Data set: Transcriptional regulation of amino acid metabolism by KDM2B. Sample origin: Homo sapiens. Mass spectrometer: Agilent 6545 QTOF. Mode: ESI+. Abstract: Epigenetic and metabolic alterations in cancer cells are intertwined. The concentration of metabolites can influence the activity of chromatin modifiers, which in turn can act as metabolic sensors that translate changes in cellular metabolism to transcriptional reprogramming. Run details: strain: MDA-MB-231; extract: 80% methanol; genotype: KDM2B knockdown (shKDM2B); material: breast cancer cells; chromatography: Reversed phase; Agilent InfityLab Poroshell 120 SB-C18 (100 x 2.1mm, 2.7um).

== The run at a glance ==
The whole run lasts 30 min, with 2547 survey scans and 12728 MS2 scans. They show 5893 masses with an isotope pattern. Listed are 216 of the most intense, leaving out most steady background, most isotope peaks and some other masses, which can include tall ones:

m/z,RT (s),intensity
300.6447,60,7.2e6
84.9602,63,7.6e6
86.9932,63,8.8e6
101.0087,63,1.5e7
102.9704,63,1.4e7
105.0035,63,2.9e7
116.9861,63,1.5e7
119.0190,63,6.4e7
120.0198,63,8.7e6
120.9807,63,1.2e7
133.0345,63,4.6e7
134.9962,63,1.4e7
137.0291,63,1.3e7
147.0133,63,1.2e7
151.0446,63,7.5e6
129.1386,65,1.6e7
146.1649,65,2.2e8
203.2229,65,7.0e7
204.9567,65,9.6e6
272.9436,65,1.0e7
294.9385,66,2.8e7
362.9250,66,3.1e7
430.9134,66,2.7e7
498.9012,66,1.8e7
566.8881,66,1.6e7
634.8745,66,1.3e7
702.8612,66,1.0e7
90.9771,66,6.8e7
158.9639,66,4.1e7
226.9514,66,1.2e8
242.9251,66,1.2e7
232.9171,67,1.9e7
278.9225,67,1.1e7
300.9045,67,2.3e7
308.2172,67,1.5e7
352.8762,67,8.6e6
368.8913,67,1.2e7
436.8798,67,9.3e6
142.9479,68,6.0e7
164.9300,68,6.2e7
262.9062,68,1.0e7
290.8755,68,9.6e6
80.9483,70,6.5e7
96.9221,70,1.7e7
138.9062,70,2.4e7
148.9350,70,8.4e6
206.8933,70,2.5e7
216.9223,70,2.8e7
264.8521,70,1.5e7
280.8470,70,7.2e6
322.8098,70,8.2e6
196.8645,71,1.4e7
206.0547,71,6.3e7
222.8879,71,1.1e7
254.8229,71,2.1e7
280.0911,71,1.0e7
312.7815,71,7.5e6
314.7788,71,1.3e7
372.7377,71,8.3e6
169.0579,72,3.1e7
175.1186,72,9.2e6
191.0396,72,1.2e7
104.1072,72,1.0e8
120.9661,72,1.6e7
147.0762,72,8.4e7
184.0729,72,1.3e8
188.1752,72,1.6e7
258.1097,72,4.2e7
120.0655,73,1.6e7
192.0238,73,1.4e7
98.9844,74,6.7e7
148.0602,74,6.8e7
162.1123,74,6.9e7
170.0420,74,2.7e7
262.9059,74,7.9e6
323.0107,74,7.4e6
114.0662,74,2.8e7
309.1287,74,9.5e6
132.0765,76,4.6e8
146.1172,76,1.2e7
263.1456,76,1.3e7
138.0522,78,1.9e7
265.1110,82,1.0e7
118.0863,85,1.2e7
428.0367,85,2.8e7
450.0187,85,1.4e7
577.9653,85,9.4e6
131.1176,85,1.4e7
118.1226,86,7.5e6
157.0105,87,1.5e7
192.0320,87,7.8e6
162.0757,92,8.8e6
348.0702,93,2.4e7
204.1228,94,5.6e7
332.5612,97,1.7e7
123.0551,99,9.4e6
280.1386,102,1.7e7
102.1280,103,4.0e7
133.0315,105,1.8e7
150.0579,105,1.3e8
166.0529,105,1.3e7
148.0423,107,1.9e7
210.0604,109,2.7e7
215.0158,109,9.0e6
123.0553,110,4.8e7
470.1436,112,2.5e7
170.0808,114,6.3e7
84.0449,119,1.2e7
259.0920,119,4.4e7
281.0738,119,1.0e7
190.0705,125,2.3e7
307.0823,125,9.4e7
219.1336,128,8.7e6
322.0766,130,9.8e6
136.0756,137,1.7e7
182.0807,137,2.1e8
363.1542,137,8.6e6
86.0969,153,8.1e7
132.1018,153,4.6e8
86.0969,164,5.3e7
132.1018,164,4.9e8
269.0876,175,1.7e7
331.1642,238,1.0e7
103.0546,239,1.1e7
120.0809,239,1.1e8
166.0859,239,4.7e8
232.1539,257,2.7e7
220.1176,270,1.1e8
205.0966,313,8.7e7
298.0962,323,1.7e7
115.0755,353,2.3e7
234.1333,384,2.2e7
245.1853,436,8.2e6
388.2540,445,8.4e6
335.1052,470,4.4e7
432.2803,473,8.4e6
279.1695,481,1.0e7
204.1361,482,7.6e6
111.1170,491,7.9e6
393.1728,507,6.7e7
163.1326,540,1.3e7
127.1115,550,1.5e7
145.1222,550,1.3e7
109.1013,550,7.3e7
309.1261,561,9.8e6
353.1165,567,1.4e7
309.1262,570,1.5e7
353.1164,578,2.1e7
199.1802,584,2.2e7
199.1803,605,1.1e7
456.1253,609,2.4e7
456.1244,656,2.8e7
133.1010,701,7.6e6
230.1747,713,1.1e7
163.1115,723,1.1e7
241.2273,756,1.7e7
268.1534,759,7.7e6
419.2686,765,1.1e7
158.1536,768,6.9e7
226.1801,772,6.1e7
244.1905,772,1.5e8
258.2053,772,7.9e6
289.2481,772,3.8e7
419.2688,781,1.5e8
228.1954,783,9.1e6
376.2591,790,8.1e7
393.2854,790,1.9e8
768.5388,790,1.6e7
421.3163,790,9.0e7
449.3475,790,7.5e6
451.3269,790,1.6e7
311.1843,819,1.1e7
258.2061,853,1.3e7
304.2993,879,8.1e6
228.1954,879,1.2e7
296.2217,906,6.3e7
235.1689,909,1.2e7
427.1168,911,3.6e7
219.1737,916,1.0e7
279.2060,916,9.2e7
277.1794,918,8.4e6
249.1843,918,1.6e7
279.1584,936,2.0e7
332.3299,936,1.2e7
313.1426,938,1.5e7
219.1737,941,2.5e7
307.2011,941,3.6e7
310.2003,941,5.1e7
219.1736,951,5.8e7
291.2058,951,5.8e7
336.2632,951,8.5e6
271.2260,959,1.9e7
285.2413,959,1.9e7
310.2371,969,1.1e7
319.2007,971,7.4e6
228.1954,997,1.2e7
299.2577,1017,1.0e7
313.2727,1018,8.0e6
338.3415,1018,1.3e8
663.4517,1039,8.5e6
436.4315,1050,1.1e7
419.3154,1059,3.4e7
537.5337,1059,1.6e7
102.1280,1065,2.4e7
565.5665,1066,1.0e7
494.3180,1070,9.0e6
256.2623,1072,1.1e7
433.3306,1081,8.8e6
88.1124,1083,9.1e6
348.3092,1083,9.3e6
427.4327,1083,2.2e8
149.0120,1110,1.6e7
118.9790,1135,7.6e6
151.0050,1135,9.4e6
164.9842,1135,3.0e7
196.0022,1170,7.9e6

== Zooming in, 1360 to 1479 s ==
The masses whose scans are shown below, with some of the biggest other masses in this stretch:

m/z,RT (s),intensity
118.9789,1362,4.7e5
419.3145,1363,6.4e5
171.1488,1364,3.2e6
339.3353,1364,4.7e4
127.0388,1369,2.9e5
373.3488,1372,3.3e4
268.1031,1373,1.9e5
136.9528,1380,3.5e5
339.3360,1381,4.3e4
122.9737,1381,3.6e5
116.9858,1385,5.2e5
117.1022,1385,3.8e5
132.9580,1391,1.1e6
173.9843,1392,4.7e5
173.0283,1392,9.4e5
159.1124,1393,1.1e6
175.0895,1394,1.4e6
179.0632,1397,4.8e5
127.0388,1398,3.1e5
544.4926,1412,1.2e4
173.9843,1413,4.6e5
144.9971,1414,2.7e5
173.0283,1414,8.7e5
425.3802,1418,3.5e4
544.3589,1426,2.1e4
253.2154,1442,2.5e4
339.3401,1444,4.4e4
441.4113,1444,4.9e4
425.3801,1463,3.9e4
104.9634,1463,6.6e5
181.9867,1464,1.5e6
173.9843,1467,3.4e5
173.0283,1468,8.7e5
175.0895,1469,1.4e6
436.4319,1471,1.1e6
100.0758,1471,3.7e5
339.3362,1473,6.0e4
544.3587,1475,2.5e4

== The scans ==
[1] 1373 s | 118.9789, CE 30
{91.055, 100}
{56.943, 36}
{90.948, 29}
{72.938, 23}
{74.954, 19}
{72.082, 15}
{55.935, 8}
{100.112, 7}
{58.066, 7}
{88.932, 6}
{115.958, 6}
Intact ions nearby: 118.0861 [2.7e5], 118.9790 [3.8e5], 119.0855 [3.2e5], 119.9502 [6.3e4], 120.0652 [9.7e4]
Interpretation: Reads as inorganic or metal-containing ion.

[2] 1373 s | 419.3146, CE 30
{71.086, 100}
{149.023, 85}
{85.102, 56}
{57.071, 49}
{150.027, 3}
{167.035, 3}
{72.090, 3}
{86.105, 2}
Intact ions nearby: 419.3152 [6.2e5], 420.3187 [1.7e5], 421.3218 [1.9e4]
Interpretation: Small ions: 85.102 C6H13+, 71.086 C5H11+.

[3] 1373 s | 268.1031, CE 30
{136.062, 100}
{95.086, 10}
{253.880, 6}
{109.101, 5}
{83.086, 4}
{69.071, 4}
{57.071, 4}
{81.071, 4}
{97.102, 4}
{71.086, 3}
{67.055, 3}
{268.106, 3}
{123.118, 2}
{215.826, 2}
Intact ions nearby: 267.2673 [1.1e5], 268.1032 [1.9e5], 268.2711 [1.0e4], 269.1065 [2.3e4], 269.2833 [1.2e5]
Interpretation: [M+H]+ of C10H13N5O4; best candidate, uncertain: Adenosine, Nc1ncnc2c1ncn2C1OC(CO)C(O)C1O. Likely class: Purine nucleosides.
Chance of each structure for C10H13N5O4 [M+H]+: Adenosine, Nc1ncnc2c1ncn2C1OC(CO)C(O)C1O 54%; other 46%
Fragment ions: 57.071 C4H9+; 69.071 C5H9+; 83.086 C6H11+; 95.086 C7H11+; 136.062 C5H6N5+; 268.106 C10H14N5O4+ (precursor)

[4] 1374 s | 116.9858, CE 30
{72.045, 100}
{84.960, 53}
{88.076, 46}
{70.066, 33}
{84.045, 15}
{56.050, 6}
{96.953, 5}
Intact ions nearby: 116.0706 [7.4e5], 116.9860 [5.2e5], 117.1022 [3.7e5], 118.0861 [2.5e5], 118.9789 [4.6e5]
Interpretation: Mass differences fit CH4O to 84.960.

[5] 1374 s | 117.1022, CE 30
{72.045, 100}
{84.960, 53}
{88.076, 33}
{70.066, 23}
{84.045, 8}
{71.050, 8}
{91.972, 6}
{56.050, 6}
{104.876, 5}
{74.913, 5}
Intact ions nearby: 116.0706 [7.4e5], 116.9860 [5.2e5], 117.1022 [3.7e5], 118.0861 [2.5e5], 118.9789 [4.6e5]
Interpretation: C5H13N2O+; most likely C5H12N2O as [M+H]+. No structure assigned. The spectrum may be mixed.
Chance of each structure for C5H12N2O [M+H]+: Tetramethylurea, CN(C)C(=O)N(C)C 56%; other 44%
Fragment ions: 56.050 C3H6N+; 70.066 C4H8N+; 71.050 C4H7O+; 72.045 C3H6NO+; 88.076 C4H10NO+

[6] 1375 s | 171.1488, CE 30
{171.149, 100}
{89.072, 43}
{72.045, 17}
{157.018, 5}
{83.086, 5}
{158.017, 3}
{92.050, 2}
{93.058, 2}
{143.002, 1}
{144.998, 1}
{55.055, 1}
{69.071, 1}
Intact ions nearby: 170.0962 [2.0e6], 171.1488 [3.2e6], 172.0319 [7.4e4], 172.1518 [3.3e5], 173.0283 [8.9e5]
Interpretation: [M+H]+ of C9H18N2O; best candidate, uncertain: 3-Cyclohexyl-1,1-dimethylurea, CN(C)C(=O)NC1CCCCC1.
Chance of each structure for C9H18N2O [M+H]+: 3-Cyclohexyl-1,1-dimethylurea, CN(C)C(=O)NC1CCCCC1 64%; other 36%
Fragment ions: 72.045 C3H6NO+; 83.086 C6H11+; 89.072 C3H9N2O+; 92.050 C6H6N+; 171.149 C9H19N2O+ (precursor)

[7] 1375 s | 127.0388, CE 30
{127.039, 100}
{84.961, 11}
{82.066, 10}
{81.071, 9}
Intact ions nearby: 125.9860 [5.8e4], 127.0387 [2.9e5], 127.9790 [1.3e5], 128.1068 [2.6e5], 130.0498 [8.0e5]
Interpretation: Ion formula C6H7O3+; adduct and structure open. This scan alone may not settle the call.

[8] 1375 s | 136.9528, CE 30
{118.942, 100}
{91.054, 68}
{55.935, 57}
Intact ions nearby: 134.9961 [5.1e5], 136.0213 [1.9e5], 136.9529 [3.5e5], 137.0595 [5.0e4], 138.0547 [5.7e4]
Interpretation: Reads as inorganic or metal-containing ion. This scan alone may not settle the call.

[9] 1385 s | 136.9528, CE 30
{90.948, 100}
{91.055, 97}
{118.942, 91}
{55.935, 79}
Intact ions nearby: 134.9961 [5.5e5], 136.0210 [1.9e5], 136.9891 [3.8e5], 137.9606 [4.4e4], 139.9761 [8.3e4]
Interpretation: Reads as inorganic or metal-containing ion.

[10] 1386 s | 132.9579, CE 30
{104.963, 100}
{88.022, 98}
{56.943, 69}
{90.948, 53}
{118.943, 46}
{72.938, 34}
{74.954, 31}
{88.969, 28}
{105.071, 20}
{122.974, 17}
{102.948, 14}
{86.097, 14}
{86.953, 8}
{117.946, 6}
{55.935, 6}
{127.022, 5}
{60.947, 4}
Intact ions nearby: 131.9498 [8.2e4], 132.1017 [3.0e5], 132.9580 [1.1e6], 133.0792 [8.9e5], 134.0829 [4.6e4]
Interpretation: Reads as inorganic or metal-containing ion.

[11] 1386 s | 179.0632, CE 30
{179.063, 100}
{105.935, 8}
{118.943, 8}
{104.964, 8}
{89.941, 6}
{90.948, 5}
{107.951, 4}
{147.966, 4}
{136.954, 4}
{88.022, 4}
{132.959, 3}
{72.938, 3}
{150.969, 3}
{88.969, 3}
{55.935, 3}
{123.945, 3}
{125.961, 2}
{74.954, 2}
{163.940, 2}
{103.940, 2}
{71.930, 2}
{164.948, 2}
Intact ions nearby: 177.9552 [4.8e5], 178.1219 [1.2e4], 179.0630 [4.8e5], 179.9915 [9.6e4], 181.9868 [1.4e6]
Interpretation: Reads as inorganic or metal-containing ion.

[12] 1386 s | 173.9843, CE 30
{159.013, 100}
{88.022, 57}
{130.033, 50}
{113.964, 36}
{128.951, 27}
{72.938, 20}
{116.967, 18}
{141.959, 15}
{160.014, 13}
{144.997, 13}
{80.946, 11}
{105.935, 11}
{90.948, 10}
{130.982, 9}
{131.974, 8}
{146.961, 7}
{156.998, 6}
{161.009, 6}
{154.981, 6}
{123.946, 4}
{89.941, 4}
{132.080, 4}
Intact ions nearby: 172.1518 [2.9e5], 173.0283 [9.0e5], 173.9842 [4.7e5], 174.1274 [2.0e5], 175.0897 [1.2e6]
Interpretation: Reads as inorganic or metal-containing ion.

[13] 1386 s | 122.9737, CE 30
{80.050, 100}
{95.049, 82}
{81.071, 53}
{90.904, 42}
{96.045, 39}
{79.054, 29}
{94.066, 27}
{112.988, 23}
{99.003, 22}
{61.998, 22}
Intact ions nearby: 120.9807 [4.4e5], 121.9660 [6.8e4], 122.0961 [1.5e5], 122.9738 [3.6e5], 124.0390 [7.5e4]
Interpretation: Unassigned.

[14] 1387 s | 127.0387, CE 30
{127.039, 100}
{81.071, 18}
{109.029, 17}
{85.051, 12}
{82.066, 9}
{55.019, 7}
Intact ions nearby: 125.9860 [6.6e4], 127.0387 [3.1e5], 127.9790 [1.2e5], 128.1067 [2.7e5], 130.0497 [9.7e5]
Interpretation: Ion formula C6H7O3+; adduct and structure open. This scan alone may not settle the call.

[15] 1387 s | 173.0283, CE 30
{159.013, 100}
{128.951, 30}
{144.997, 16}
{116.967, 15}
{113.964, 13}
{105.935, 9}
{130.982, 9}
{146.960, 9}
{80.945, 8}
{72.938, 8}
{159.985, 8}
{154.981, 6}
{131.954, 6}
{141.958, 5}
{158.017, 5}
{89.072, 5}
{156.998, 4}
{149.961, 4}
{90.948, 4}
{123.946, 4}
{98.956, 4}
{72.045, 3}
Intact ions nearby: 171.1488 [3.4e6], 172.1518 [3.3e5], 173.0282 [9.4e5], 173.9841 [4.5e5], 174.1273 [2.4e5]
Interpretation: Reads as inorganic or metal-containing ion.

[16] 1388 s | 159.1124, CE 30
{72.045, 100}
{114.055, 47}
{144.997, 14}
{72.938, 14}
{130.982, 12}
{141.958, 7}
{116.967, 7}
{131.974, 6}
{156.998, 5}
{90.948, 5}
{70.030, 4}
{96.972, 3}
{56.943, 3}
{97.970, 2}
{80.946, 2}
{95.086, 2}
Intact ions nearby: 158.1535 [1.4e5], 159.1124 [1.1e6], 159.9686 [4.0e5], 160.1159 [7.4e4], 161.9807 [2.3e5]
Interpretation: [M+H]+ of C7H14N2O2; a weak lead is N,N-dimethylmorpholine-4-carboxamide, CN(C)C(=O)N1CCOCC1 or something close to it.
Chance of each structure for C7H14N2O2 [M+H]+: N,N-dimethylmorpholine-4-carboxamide, CN(C)C(=O)N1CCOCC1 48%; other 52%
Fragment ions: 72.045 C3H6NO+; 114.055 C5H8NO2+

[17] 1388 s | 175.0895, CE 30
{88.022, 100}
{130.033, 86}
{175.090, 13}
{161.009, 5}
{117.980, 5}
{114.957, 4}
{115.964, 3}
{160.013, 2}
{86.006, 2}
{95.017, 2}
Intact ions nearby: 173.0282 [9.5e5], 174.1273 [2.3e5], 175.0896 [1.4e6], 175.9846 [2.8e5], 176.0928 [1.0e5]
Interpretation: C7H15N2OS+; most likely C7H14N2OS as [M+H]+. No structure assigned.
Chance of each structure for C7H14N2OS [M+H]+: N,N-dimethylmorpholine-4-carbothioamide, CN(C)C(=S)N1CCOCC1 36%; other 64%
Fragment ions: 88.022 C3H6NS+; 130.033 C5H8NOS+; 175.090 C7H15N2OS+ (precursor)

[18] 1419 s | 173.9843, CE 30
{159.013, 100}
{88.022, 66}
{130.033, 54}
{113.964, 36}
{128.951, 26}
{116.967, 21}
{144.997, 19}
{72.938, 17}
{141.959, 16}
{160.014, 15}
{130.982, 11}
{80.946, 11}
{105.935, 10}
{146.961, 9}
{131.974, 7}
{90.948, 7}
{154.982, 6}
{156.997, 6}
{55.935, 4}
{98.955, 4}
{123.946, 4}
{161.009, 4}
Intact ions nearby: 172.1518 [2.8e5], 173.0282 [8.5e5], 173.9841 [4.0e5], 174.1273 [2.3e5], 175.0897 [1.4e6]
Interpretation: Reads as inorganic or metal-containing ion.

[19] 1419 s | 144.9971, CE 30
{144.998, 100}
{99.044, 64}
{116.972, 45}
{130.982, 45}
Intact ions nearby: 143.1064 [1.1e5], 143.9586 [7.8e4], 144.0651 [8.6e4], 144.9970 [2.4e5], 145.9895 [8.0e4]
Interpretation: Reads as inorganic or metal-containing ion. This scan alone may not settle the call.

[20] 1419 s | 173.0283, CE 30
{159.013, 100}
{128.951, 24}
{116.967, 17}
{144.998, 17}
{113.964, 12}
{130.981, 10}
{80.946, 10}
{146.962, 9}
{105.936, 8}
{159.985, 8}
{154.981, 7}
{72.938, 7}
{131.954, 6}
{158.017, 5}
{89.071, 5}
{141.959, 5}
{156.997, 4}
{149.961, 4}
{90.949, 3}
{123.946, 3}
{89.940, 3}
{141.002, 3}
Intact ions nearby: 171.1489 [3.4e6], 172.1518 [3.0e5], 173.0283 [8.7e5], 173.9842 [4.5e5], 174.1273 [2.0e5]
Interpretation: Reads as inorganic or metal-containing ion.

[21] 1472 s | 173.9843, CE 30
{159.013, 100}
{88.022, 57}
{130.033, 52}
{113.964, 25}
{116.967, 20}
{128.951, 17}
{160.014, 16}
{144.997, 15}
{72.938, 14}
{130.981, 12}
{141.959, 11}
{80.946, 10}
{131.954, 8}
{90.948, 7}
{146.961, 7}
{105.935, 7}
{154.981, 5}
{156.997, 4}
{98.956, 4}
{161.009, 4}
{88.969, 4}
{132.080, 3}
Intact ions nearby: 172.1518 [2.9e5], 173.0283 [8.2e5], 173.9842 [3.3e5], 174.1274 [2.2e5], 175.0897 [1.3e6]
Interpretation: Reads as inorganic or metal-containing ion. This scan alone may not settle the call.

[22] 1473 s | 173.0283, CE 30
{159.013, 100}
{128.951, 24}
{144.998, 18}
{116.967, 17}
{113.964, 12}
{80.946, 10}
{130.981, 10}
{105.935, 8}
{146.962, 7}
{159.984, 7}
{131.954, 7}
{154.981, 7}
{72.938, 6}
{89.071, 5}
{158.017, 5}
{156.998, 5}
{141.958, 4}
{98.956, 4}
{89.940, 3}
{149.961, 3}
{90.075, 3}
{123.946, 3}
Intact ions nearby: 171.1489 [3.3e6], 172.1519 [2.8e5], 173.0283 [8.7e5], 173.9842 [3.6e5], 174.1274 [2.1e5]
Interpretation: Reads as inorganic or metal-containing ion.

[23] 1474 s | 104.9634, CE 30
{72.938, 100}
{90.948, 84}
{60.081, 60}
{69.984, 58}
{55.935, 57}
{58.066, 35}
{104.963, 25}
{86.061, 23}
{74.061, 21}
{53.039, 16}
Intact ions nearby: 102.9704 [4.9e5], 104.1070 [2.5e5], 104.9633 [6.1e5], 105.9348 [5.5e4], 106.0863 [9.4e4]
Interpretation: Reads as iron adduct ion (FeCH5O2+).

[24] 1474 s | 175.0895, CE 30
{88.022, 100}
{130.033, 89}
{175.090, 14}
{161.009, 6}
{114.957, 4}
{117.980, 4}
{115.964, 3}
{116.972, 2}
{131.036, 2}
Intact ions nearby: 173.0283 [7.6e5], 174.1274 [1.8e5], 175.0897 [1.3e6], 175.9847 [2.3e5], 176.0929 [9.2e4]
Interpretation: C7H15N2OS+; most likely C7H14N2OS as [M+H]+. No structure assigned.
Chance of each structure for C7H14N2OS [M+H]+: N,N-dimethylmorpholine-4-carbothioamide, CN(C)C(=S)N1CCOCC1 36%; other 64%
Fragment ions: 88.022 C3H6NS+; 130.033 C5H8NOS+; 175.090 C7H15N2OS+ (precursor)

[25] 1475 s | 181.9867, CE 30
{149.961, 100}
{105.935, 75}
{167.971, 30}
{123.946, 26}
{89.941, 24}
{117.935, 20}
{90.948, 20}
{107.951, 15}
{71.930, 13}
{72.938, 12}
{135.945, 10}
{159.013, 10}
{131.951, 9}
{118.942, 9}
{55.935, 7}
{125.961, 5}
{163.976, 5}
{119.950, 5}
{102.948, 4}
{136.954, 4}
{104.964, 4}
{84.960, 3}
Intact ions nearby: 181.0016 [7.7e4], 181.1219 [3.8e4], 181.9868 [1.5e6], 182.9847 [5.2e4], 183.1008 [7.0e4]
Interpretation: Reads as inorganic or metal-containing ion.

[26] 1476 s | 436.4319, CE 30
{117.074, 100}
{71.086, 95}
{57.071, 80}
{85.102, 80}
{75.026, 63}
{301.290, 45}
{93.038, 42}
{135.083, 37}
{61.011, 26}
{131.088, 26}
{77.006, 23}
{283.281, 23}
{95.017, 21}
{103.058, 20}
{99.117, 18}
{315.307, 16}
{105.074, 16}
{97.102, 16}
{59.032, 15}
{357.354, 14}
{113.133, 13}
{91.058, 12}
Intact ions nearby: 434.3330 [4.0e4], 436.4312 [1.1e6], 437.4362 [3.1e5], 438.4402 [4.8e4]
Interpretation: Small ions: 113.133 C8H17+, 99.117 C7H15+, 97.102 C7H13+, 85.102 C6H13+, 71.086 C5H11+.

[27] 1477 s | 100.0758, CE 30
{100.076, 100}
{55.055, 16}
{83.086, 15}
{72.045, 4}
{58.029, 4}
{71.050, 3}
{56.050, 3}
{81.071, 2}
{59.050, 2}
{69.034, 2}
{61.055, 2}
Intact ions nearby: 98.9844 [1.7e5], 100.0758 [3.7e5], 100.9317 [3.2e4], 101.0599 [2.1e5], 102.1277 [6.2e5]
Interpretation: Tentative composition C5H10NO+.
Fragment ions: 55.055 C4H7+; 56.050 C3H6N+; 58.029 C2H4NO+; 59.050 C3H7O+; 69.034 C4H5O+; 71.050 C4H7O+; 72.045 C3H6NO+; 100.076 C5H10NO+ (precursor)

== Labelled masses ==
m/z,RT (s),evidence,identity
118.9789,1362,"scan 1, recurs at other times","probably an inorganic or metal-containing ion (perhaps background, or a peak's tail)"
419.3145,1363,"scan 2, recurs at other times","unknown (perhaps background, or a peak's tail)"
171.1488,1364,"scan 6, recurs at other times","tentatively 3-Cyclohexyl-1,1-dimethylurea, C9H18N2O [M+H]+ (perhaps background, or a peak's tail)"
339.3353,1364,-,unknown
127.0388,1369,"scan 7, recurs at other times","probably C6H7O3+ (perhaps background, or a peak's tail)"
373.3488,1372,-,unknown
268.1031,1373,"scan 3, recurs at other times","tentatively Adenosine, C10H13N5O4 [M+H]+ (perhaps background, or a peak's tail)"
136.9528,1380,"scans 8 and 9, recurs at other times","probably an inorganic or metal-containing ion (perhaps background, or a peak's tail)"
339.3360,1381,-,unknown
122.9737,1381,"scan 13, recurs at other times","unknown (perhaps background, or a peak's tail)"
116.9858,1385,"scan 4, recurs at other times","unknown (perhaps background, or a peak's tail)"
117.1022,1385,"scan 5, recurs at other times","probably C5H12N2O [M+H]+ (the spectrum may be mixed) (perhaps background, or a peak's tail)"
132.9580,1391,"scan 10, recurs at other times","probably an inorganic or metal-containing ion (perhaps background, or a peak's tail)"
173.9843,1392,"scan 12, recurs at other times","probably an inorganic or metal-containing ion (perhaps background, or a peak's tail)"
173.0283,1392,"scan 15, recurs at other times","probably an inorganic or metal-containing ion (perhaps background, or a peak's tail)"
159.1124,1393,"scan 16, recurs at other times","tentatively N,N-dimethylmorpholine-4-carboxamide or an isomer, C7H14N2O2 [M+H]+ (perhaps background, or a peak's tail)"
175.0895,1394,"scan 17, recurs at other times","probably C7H14N2OS [M+H]+ (perhaps background, or a peak's tail)"
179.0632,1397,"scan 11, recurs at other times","probably an inorganic or metal-containing ion (perhaps background, or a peak's tail)"
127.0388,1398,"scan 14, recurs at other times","probably C6H7O3+ (perhaps background, or a peak's tail)"
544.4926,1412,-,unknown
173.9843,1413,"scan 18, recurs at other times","probably an inorganic or metal-containing ion (perhaps background, or a peak's tail)"
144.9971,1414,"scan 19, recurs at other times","probably an inorganic or metal-containing ion (perhaps background, or a peak's tail)"
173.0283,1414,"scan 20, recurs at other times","probably an inorganic or metal-containing ion (perhaps background, or a peak's tail)"
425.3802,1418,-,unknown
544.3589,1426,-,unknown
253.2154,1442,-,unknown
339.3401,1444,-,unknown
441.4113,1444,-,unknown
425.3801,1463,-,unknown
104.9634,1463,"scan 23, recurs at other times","probably an iron adduct ion (perhaps background, or a peak's tail)"
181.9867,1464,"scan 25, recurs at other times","probably an inorganic or metal-containing ion (perhaps background, or a peak's tail)"
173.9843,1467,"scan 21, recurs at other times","probably an inorganic or metal-containing ion (perhaps background, or a peak's tail)"
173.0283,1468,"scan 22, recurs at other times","probably an inorganic or metal-containing ion (perhaps background, or a peak's tail)"
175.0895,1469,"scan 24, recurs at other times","probably C7H14N2OS [M+H]+ (perhaps background, or a peak's tail)"
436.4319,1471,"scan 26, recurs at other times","unknown (perhaps background, or a peak's tail)"
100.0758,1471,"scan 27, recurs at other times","tentatively C5H10NO+ (perhaps background, or a peak's tail)"
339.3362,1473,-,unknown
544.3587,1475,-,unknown